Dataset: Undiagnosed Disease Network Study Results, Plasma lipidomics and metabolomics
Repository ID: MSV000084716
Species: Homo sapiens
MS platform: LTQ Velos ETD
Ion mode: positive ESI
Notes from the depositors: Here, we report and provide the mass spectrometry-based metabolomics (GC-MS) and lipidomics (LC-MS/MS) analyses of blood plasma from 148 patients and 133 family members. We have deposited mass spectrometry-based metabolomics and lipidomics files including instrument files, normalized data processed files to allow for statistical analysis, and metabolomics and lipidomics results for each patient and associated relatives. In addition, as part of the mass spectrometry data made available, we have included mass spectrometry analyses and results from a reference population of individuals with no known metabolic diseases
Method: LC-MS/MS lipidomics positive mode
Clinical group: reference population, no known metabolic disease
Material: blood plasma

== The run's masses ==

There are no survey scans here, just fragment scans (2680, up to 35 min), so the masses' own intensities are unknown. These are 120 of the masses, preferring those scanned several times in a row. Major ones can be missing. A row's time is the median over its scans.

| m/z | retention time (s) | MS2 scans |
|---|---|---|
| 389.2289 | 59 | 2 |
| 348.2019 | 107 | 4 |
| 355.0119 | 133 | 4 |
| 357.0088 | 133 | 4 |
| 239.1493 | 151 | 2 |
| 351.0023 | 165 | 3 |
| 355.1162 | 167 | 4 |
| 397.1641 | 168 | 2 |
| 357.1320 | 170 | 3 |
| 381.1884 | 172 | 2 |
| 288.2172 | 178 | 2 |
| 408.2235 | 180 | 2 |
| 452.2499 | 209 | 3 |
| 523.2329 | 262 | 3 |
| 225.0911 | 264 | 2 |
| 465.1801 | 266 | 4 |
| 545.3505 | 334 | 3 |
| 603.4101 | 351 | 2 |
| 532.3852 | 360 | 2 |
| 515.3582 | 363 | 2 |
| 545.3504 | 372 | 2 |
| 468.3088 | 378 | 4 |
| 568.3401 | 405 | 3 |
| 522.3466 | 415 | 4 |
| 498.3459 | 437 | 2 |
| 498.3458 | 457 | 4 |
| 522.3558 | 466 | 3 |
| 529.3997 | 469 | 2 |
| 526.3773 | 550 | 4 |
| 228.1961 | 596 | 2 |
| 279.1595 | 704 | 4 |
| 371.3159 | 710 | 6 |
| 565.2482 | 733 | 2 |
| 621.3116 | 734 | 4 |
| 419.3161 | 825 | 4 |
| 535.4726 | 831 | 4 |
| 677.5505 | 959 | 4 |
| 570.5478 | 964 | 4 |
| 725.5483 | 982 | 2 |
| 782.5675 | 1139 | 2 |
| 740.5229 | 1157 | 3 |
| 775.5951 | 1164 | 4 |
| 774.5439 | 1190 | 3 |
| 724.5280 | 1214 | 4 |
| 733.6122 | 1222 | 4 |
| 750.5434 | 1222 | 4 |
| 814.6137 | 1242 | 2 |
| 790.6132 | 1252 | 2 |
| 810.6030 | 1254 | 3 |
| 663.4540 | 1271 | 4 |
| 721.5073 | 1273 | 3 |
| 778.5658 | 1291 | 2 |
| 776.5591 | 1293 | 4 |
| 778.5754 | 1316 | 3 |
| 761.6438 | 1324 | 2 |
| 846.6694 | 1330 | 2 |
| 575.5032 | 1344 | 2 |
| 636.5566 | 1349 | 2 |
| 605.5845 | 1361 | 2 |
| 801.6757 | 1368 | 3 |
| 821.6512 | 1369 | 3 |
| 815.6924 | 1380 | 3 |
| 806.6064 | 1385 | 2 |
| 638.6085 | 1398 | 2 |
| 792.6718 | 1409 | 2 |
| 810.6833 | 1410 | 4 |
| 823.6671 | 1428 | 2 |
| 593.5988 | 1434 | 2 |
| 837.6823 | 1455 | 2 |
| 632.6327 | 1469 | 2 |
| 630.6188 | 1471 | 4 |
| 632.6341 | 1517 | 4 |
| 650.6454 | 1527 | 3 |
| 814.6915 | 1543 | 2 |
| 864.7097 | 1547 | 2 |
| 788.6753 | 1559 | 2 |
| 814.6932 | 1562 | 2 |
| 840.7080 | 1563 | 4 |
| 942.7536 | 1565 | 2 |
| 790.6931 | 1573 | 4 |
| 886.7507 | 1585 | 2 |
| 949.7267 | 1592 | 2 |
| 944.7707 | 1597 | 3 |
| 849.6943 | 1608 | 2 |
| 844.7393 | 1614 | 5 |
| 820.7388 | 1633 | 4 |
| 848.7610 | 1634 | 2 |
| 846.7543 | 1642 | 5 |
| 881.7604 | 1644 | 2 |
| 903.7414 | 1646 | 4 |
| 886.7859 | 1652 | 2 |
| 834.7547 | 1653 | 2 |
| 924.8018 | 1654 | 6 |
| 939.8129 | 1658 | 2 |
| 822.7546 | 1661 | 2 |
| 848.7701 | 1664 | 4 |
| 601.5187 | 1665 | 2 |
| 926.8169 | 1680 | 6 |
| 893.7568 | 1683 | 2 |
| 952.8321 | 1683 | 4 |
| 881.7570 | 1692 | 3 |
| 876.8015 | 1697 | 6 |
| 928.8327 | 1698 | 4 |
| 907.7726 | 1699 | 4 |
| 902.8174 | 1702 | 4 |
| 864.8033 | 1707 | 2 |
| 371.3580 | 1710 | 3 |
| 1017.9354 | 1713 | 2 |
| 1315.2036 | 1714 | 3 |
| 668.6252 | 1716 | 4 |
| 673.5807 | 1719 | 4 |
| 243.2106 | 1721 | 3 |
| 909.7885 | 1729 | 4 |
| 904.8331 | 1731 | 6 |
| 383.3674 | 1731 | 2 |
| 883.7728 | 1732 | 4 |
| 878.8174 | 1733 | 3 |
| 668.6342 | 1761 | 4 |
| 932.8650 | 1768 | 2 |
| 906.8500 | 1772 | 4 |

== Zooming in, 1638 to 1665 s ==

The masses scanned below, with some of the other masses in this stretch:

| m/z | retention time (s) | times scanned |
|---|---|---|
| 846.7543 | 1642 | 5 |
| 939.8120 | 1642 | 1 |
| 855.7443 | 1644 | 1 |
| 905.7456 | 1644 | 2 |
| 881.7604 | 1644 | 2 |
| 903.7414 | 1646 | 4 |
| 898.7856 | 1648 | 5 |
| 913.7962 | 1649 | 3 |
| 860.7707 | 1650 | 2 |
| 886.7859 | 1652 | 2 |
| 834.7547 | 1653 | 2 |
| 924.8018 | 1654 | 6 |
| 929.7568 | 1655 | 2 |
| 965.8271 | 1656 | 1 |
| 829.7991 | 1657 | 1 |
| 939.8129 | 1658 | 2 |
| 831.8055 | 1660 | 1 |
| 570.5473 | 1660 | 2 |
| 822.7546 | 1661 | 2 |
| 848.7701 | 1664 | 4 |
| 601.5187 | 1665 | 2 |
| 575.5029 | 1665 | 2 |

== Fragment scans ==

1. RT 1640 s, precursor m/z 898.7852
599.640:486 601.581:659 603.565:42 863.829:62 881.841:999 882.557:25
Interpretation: Ion formula C57H104NO6+; adduct and structure open. This scan alone may not settle the call.

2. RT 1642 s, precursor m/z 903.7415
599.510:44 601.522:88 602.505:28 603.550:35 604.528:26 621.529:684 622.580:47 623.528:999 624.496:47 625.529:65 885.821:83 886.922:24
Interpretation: C57H100NaO6+; most likely C57H100O6 as [M+Na]+. No structure assigned. Estimated probability 0.89. Class: Glycerolipids. This scan alone may not settle the call.
Peak formulas, by exact mass: m/z 601.522 C39H69O4+ | m/z 623.528 C38H71O6+

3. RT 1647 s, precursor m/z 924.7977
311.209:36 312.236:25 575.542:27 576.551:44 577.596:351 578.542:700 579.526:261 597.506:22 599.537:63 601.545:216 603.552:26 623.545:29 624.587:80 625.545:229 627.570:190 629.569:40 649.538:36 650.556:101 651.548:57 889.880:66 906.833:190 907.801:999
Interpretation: Ion formula probably C59H106NO6+. Estimated probability 0.88. Class: Glycerolipids. This scan alone may not settle the call.
Peak formulas, by exact mass: m/z 576.551 C41H70N+ | m/z 578.542 C41H70O+• | m/z 601.545 C39H71NO3+• | m/z 625.545 C41H71NO3+• | m/z 627.570 C42H75O3+ | m/z 907.801 C59H105NO5+•

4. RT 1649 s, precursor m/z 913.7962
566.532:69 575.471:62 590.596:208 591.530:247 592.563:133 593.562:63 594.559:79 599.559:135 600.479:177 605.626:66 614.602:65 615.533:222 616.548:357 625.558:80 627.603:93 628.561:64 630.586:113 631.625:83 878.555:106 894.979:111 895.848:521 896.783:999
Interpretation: Ion formula probably C57H105N2O6+. Another ion of the same compound would help confirm this.

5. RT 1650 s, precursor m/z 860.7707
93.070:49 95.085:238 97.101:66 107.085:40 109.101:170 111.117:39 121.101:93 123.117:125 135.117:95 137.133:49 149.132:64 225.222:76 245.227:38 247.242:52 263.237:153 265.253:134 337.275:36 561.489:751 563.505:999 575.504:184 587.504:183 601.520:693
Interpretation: Level 3: TG 51:3 | C54H98O6 | [M+NH4]+.
Peak formulas, by exact mass: m/z 93.070 C7H9+ | m/z 95.085 C7H11+ | m/z 97.101 C7H13+ | m/z 109.101 C8H13+ | m/z 121.101 C9H13+ | m/z 123.117 C9H15+ | m/z 135.117 C10H15+ | m/z 137.133 C10H17+ | m/z 149.132 C11H17+ | m/z 225.222 C15H29O+ | m/z 247.242 C18H31+ | m/z 263.237 C18H31O+ | m/z 265.253 C18H33O+ | m/z 561.489 C36H65O4+ | m/z 563.505 C36H67O4+ | m/z 575.504 C37H67O4+ | m/z 587.504 C38H67O4+ | m/z 601.520 C39H69O4+

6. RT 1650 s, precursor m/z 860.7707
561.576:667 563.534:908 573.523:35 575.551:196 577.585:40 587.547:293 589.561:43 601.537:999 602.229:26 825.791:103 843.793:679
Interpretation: Ion formula probably C54H102NO6+. This scan alone may not settle the call.

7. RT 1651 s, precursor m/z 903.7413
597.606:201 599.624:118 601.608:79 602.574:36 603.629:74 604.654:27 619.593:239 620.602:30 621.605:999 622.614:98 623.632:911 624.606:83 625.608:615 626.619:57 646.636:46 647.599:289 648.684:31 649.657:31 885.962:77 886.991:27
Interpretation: Ion formula C57H100NaO6+; adduct and structure open. This scan alone may not settle the call.

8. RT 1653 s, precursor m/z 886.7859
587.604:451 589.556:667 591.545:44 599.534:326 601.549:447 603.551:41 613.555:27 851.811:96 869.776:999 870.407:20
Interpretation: Ion formula probably C56H104NO6+.

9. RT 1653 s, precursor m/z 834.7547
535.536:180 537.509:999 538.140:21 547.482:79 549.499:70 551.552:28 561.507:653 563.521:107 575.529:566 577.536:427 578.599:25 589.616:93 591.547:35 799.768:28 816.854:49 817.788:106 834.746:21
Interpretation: Ion formula probably C52H100NO6+.

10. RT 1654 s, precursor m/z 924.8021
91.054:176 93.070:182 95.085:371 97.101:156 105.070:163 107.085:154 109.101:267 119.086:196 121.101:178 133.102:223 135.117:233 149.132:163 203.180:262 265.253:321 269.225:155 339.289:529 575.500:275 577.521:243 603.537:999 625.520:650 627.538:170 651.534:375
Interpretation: triacylglycerol; TG 56:6; C59H102O6; [M+NH4]+.
Peak formulas, by exact mass: m/z 91.054 C7H7+ | m/z 93.070 C7H9+ | m/z 95.085 C7H11+ | m/z 97.101 C7H13+ | m/z 105.070 C8H9+ | m/z 107.085 C8H11+ | m/z 109.101 C8H13+ | m/z 119.086 C9H11+ | m/z 121.101 C9H13+ | m/z 133.102 C10H13+ | m/z 135.117 C10H15+ | m/z 149.132 C11H17+ | m/z 203.180 C15H23+ | m/z 265.253 C18H33O+ | m/z 339.289 C21H39O3+ | m/z 577.521 C37H69O4+ | m/z 603.537 C39H71O4+ | m/z 625.520 C41H69O4+ | m/z 627.538 C41H71O4+ | m/z 651.534 C43H71O4+

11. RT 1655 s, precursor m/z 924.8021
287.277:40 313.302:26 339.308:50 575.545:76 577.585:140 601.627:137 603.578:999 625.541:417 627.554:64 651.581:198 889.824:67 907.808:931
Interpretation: Ion formula probably C59H106NO6+.

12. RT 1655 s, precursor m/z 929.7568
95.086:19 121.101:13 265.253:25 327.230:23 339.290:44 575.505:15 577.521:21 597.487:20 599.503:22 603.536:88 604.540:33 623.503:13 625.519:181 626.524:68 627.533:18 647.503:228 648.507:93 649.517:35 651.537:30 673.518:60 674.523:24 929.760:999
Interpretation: Comes out with scan 10, and together they fit one molecule, C59H102O6, as [M+NH4]+ there and [M+Na]+ here. That would make the ion C59H102NaO6+.
Peak formulas, by exact mass: m/z 95.086 C7H11+ | m/z 121.101 C9H13+ | m/z 265.253 C18H33O+ | m/z 327.230 C20H32NaO2+ | m/z 339.290 C21H39O3+ | m/z 575.505 C37H67O4+ | m/z 577.521 C37H69O4+ | m/z 603.536 C39H71O4+ | m/z 627.533 C39H72NaO4+ | m/z 649.517 C41H70NaO4+ | m/z 651.537 C43H71O4+ | m/z 673.518 C43H70NaO4+ | m/z 929.760 C59H102NaO6+ (precursor)

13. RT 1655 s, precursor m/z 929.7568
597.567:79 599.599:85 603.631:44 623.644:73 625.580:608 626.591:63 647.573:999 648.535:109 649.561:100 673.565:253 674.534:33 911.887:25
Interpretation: Appears at about the same time as scan 10, and the two masses fit one molecule, C59H102O6, as [M+NH4]+ there and [M+Na]+ here. That would make the ion C59H102NaO6+.
Peak formulas, by exact mass: m/z 599.599 C38H79O4+ | m/z 625.580 C39H77O5+ | m/z 647.573 C43H76NaO2+ | m/z 648.535 C40H72O6+•

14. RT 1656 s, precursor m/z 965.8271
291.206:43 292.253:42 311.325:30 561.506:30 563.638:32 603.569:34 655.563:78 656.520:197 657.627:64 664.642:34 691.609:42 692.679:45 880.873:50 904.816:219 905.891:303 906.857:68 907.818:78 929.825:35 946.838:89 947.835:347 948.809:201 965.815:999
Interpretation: Ion formula probably C61H109N2O6+. Another ion of the same compound would help confirm this.

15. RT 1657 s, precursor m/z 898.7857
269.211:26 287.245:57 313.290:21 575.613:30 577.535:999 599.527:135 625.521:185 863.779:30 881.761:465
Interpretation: This mass peaks at the same time as that of scan 2, and together they fit one molecule, C57H100O6, as [M+Na]+ there and [M+NH4]+ here. That would make the ion C57H104NO6+.
Peak formulas, by exact mass: m/z 577.535 C41H69O+ | m/z 599.527 C36H71O6+ | m/z 625.521 C41H69O4+ | m/z 881.761 C57H101O6+ (NH3 lost)

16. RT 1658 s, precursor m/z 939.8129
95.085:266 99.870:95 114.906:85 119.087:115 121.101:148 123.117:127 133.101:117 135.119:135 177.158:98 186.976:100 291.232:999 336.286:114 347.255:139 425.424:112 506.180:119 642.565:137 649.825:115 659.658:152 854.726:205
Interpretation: Ion formula C59H107N2O6+; adduct and structure open. Another ion of the same compound would help confirm this. Estimated probability 0.94.
Peak formulas, by exact mass: m/z 95.085 C7H11+ | m/z 121.101 C9H13+ | m/z 123.117 C9H15+ | m/z 133.101 C10H13+ | m/z 291.232 C19H31O2+ | m/z 347.255 C17H35N2O5+ | m/z 642.565 C38H76NO6+ | m/z 854.726 C54H96NO6+ (C5H11N lost)

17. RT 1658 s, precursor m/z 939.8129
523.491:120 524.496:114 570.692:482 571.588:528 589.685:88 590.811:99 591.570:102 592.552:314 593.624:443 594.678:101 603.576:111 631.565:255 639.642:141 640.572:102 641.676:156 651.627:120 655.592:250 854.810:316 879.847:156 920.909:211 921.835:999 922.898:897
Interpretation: Ion formula probably C59H107N2O6+. Another ion of the same compound would help confirm this.

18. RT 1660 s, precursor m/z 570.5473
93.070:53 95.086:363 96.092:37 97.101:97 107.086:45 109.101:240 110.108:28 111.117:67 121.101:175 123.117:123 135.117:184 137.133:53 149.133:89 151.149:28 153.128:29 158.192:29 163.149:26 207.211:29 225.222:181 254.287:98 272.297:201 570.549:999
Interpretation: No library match. No confident formula. Small ions: 163.149 C12H19+, 153.128 C10H17O+, 151.149 C11H19+, 149.133 C11H17+, 137.133 C10H17+, 135.117 C10H15+, 123.117 C9H15+, 121.101 C9H13+, 111.117 C8H15+, 109.101 C8H13+, 107.086 C8H11+, 97.101 C7H13+, 95.086 C7H11+, 93.070 C7H9+.

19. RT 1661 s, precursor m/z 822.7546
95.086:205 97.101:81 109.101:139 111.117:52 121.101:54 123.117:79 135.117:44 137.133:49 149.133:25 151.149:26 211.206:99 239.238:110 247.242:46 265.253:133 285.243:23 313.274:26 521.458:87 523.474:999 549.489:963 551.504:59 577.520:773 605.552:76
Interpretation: Lipid: TG 48:1 (C51H96O6, [M+NH4]+).
Peak formulas, by exact mass: m/z 95.086 C7H11+ | m/z 97.101 C7H13+ | m/z 109.101 C8H13+ | m/z 111.117 C8H15+ | m/z 121.101 C9H13+ | m/z 123.117 C9H15+ | m/z 135.117 C10H15+ | m/z 137.133 C10H17+ | m/z 211.206 C14H27O+ | m/z 239.238 C16H31O+ | m/z 247.242 C18H31+ | m/z 265.253 C18H33O+ | m/z 521.458 C33H61O4+ | m/z 523.474 C33H63O4+ | m/z 549.489 C35H65O4+ | m/z 551.504 C35H67O4+ | m/z 577.520 C37H69O4+ | m/z 605.552 C39H73O4+

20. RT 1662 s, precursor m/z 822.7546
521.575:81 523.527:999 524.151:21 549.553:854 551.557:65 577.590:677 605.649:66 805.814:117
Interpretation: Ion formula probably C51H100NO6+.

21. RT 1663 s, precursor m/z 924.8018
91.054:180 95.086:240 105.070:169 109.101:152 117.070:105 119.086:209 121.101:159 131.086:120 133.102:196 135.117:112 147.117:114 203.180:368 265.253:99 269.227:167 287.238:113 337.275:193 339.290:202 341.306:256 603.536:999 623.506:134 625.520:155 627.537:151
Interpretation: Level 3: TG 56:6 | C59H102O6 | [M+NH4]+.
Peak formulas, by exact mass: m/z 91.054 C7H7+ | m/z 95.086 C7H11+ | m/z 105.070 C8H9+ | m/z 109.101 C8H13+ | m/z 117.070 C9H9+ | m/z 119.086 C9H11+ | m/z 121.101 C9H13+ | m/z 131.086 C10H11+ | m/z 133.102 C10H13+ | m/z 135.117 C10H15+ | m/z 147.117 C11H15+ | m/z 203.180 C15H23+ | m/z 265.253 C18H33O+ | m/z 269.227 C20H29+ | m/z 287.238 C20H31O+ | m/z 337.275 C21H37O3+ | m/z 339.290 C21H39O3+ | m/z 341.306 C21H41O3+ | m/z 603.536 C39H71O4+ | m/z 623.506 C41H67O4+ | m/z 625.520 C41H69O4+ | m/z 627.537 C41H71O4+

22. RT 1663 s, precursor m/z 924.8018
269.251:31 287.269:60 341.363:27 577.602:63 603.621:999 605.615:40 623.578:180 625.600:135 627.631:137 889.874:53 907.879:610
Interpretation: Ion formula probably C59H106NO6+.

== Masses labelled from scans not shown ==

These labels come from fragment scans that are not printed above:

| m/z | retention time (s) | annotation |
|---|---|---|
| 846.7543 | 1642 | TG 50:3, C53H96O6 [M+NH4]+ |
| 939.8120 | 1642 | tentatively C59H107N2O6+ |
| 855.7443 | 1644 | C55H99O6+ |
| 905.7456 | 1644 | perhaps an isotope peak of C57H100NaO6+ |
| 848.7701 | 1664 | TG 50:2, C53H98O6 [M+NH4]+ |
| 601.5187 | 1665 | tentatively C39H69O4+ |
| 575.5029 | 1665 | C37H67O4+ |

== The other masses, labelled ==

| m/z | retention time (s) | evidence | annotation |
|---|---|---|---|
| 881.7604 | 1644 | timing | probably [M+H]+ of the molecule that gives 898.7856 (C57H100O6) |
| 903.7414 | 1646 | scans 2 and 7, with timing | probably [M+Na]+ of the molecule that gives 898.7856 (C57H100O6) |
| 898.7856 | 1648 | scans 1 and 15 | probably C57H100O6 [M+NH4]+ |
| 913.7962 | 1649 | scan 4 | tentatively C57H105N2O6+ |
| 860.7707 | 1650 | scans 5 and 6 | TG 51:3, C54H98O6 [M+NH4]+ |
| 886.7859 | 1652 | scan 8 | tentatively C56H104NO6+ |
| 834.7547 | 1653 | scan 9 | tentatively C52H100NO6+ |
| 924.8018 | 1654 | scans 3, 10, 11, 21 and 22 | TG 56:6, C59H102O6 [M+NH4]+ |
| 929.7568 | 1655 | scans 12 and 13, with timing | probably [M+Na]+ of the molecule that gives 924.8018 (TG 56:6) |
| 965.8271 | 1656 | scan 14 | tentatively C61H109N2O6+ |
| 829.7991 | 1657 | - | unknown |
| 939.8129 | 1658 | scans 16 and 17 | probably C59H107N2O6+ |
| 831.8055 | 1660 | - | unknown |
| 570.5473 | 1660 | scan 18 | unknown |
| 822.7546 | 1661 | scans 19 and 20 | TG 48:1, C51H96O6 [M+NH4]+ |

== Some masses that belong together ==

- At 1648 s, 3 masses probably come from one molecule, C57H100O6: 898.7856 [M+NH4]+, 881.7604 [M+H]+ and 903.7414 [M+Na]+.
- At 1654 s, 2 masses probably come from one molecule, TG 56:6 (C59H102O6): 924.8018 [M+NH4]+ and 929.7568 [M+Na]+.